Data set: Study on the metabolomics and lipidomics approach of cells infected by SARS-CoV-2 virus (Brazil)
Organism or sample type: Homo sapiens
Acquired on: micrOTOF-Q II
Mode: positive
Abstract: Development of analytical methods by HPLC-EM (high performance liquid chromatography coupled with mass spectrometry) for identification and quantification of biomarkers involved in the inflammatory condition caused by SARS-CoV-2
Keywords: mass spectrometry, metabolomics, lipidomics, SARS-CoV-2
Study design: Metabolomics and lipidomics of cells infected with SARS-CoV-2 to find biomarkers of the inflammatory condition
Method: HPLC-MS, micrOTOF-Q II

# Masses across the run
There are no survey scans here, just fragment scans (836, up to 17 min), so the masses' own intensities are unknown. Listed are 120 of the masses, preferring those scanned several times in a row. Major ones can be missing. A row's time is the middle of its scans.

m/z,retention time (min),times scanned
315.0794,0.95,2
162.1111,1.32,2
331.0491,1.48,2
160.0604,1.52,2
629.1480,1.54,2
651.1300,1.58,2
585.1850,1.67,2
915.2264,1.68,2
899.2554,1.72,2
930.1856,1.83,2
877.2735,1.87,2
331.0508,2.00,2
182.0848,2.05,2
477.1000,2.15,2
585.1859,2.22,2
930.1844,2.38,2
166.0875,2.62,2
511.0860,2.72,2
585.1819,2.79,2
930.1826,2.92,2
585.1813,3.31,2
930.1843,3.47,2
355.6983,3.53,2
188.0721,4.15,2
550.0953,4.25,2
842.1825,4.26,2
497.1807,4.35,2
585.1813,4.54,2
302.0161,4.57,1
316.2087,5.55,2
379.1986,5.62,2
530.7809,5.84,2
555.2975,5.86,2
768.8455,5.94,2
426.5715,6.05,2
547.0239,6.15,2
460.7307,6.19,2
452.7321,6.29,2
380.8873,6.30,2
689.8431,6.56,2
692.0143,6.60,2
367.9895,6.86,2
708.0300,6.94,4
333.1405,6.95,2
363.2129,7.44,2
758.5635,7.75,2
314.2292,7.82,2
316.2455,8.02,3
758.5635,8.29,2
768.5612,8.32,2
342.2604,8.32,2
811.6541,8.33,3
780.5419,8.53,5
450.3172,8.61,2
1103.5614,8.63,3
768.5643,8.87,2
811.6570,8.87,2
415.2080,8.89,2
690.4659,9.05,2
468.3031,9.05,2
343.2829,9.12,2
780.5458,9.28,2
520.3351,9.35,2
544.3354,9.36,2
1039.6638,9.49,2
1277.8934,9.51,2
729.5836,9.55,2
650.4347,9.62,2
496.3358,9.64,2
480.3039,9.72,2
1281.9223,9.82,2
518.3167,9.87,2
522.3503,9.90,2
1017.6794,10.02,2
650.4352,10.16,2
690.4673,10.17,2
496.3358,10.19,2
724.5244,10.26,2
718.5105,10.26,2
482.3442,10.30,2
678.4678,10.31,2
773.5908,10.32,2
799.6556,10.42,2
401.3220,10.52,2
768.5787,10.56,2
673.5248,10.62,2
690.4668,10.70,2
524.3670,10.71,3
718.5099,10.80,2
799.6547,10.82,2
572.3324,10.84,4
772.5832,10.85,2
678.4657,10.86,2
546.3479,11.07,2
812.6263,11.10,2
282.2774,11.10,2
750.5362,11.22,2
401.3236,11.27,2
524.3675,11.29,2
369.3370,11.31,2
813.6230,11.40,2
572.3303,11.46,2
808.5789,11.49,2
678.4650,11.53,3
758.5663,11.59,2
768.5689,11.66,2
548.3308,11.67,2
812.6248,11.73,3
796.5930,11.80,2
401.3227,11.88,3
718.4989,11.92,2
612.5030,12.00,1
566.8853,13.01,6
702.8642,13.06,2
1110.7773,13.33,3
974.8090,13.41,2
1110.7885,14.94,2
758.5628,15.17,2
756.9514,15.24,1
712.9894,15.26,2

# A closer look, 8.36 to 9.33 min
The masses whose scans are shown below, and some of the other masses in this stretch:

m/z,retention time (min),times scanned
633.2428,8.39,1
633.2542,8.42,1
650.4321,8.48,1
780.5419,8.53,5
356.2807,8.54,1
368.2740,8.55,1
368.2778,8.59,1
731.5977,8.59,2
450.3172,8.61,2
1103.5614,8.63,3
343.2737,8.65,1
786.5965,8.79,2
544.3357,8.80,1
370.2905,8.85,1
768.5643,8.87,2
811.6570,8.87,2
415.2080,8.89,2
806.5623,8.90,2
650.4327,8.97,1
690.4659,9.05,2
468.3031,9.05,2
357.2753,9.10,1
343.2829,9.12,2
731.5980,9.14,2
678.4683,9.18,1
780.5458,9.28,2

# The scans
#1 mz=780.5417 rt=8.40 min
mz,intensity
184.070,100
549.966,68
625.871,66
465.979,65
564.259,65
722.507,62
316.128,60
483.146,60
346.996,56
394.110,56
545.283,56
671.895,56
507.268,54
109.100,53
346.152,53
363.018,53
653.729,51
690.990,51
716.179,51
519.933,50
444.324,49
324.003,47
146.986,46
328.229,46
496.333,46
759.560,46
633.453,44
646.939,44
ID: Tentative composition C44H79NO8P+. A better scan would help confirm this.

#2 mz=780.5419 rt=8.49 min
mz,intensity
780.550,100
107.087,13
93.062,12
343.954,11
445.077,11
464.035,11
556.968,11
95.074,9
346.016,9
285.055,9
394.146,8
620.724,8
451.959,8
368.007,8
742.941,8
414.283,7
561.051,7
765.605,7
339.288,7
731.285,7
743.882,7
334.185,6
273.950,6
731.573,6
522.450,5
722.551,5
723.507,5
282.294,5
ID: Tentative composition C44H79NO8P+. A better scan would help confirm this.

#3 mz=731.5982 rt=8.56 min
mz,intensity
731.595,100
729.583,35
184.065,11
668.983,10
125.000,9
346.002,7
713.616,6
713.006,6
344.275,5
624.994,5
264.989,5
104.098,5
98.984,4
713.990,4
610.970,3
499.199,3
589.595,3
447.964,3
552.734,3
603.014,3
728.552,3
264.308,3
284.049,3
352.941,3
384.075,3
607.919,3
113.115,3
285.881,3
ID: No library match. Ranked ion formulas (unconfirmed): C41H84N2O6P+ 0.14.

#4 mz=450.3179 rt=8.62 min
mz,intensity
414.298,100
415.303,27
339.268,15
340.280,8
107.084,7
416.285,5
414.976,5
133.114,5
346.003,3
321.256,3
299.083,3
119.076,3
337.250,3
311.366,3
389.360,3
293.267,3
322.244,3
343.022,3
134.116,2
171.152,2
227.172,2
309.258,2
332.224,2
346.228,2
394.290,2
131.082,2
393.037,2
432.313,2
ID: [M+H]+ of C26H43NO5; best candidate, uncertain: glycodeoxycholic acid, CC(CCC(=O)NCC(=O)O)C1CCC2C3CCC4CC(O)CCC4(C)C3CC(O)C12C. Likely class: Steroids and steroid derivatives. A better scan would help confirm this.
Fragment ions:
107.084 C8H11+
339.268 C24H35O+
340.280 C20H38NO3+
414.298 C26H40NO3+ loss of 2 H2O
Possible structures for C26H43NO5 [M+H]+ (probability):
glycodeoxycholic acid, CC(CCC(=O)NCC(=O)O)C1CCC2C3CCC4CC(O)CCC4(C)C3CC(O)C12C (0.53)
Glycohyodeoxycholic acid, CC(CCC(=O)NCC(=O)O)C1CCC2C3CC(O)C4CC(O)CCC4(C)C3CCC12C (0.06)
something else (0.41)

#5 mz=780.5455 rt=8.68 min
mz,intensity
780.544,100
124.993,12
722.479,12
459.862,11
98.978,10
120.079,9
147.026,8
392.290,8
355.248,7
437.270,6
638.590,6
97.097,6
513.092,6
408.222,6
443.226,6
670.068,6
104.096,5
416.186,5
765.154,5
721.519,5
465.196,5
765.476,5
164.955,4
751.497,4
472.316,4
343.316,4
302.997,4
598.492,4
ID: Tentative composition C42H80NNaO8P+.

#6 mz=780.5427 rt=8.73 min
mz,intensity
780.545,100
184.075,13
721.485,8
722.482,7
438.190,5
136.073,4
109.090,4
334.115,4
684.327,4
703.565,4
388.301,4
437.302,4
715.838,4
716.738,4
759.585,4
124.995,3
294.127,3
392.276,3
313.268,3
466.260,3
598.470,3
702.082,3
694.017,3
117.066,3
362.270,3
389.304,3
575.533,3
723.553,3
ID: Tentative composition C44H79NO8P+. A better scan would help confirm this.

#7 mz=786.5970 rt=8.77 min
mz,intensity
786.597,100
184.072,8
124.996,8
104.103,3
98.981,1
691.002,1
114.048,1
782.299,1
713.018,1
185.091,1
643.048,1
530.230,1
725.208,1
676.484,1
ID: Fragments are those of a phosphatidylcholine. Mass fits PC 36:2, C44H84NO8P, as [M+H]+. Sum composition; the individual chains are not resolved.
Fragment ions:
184.072 C5H15NO4P+
185.091 C6H18O4P+
676.484 C36H71NO8P+
786.597 C44H85NO8P+ (precursor)

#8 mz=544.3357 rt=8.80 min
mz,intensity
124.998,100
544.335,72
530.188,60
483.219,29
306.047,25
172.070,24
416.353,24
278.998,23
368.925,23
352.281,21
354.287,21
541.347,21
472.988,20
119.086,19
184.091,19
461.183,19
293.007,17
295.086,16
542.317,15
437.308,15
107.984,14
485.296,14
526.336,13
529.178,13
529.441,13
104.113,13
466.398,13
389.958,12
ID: Tentative composition C28H51NO7P+.

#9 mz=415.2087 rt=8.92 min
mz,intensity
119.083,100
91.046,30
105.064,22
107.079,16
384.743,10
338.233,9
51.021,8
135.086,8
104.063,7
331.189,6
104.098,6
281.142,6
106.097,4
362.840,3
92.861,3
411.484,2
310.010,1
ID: Tentative composition C24H31O6+. A better scan would help confirm this. Some main peaks are unassigned, so the spectrum may be mixed.

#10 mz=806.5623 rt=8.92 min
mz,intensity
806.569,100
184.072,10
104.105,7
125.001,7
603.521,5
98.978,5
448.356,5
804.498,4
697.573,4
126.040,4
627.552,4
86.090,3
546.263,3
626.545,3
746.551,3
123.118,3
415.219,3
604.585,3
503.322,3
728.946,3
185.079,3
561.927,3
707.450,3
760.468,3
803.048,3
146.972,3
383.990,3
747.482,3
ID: PC 38:6, C46H80NO8P, [M+H]+; phosphatidylcholine by its class-specific fragments. Sum composition; the individual chains are not resolved.
Fragment ions:
126.040 C2H8NO5+
146.972 C3H2NO4P+•
184.072 C5H15NO4P+
185.079 C9H13O4+
697.573 C45H77O5+
707.450 C39H66NO8P+•
806.569 C46H81NO8P+ (precursor)

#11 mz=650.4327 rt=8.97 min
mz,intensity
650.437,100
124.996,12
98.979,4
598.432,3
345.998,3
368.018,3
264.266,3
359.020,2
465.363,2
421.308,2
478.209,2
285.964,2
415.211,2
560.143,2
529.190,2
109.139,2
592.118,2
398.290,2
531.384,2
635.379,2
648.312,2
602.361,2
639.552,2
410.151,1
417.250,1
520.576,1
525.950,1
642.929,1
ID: Tentative composition C33H65NO9P+. A better scan would help confirm this.

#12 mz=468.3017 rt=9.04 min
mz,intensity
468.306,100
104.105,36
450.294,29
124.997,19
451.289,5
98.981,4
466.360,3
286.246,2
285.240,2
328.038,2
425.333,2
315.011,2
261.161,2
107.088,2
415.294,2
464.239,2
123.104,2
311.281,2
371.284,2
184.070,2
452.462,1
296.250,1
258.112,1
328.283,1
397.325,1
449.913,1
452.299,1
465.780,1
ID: Ion formula C22H47NO7P+; adduct and structure open. A better scan would help confirm this.

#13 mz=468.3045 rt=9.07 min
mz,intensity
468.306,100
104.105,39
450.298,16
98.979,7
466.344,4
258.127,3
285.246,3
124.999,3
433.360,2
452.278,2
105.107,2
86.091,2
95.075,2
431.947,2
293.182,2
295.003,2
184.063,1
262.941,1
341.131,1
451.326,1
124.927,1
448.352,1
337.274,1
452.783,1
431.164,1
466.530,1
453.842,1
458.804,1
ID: Tentative composition C22H47NO7P+. A better scan would help confirm this.

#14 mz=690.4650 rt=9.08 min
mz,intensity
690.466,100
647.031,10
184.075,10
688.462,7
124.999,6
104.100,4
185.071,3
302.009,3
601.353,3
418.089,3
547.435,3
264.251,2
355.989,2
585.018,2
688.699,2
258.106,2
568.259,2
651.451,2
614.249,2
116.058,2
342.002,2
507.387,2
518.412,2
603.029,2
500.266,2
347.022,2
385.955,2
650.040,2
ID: Tentative composition C36H69NO9P+.

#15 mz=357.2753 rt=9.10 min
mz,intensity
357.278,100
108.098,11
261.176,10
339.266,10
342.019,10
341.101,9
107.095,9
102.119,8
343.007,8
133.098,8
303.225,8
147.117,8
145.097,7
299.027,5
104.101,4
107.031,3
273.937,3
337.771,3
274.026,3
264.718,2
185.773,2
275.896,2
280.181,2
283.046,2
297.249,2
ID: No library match. No formula scored well. Precursor loses H2O to 339.266. By mass alone: 147.117 C11H15+.

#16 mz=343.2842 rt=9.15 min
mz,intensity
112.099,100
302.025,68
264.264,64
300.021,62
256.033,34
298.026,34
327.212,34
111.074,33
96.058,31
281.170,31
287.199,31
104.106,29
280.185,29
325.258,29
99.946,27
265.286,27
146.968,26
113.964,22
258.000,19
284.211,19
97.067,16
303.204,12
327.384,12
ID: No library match. No formula scored well. Precursor loses C3H9N to 284.211. By mass alone: 104.106 C5H14NO+. Often a marker: 104.106 (choline); isomers are possible.

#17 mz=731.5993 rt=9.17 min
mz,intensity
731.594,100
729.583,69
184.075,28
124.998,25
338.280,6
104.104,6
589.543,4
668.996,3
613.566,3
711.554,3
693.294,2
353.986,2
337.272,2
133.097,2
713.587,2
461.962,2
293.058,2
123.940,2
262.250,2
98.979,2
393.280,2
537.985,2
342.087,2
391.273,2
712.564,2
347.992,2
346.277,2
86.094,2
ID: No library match. Ranked ion formulas (unconfirmed): C41H84N2O6P+ 0.63. If right, neutral C41H83N2O6P, [M+H]+. If C41H84N2O6P+: assigned product ions: 338.280 C17H41NO3P+, 184.075 C12H10NO+, 124.998 C4HN2O3+.

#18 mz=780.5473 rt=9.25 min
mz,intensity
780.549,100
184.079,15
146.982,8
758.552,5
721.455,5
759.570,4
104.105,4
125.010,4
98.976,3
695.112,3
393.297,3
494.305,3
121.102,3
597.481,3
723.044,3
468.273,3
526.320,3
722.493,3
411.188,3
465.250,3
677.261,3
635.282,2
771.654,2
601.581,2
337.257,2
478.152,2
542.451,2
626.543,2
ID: Tentative composition C42H80NNaO8P+.

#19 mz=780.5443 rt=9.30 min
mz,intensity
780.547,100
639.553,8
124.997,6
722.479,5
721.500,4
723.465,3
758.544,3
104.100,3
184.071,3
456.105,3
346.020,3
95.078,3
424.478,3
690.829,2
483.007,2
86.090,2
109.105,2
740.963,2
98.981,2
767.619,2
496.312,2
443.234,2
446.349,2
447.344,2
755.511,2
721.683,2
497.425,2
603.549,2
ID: Tentative composition C44H79NO8P+.

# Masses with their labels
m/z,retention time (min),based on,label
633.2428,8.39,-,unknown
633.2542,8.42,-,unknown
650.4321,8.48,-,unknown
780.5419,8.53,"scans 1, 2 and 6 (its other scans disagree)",tentatively C44H79NO8P+
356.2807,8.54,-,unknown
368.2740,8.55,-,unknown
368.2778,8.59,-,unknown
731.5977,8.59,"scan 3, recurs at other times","unknown (perhaps background, or a peak's tail)"
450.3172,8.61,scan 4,"tentatively glycodeoxycholic acid, C26H43NO5 [M+H]+"
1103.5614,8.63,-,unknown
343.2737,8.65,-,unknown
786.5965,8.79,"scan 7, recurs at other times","PC 36:2, C44H84NO8P [M+H]+ (perhaps background, or a peak's tail)"
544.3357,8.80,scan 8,tentatively C28H51NO7P+
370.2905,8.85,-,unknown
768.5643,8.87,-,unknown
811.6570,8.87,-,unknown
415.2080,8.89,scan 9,tentatively C24H31O6+ (the spectrum may be mixed)
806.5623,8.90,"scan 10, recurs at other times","PC 38:6, C46H80NO8P [M+H]+ (perhaps background, or a peak's tail)"
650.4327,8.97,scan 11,tentatively C33H65NO9P+
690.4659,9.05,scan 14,tentatively C36H69NO9P+
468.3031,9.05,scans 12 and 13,probably C22H47NO7P+
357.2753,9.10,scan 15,unknown
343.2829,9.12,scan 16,unknown
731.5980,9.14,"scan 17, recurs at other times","unknown (perhaps background, or a peak's tail)"
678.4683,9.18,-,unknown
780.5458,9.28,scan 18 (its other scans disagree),tentatively C42H80NNaO8P+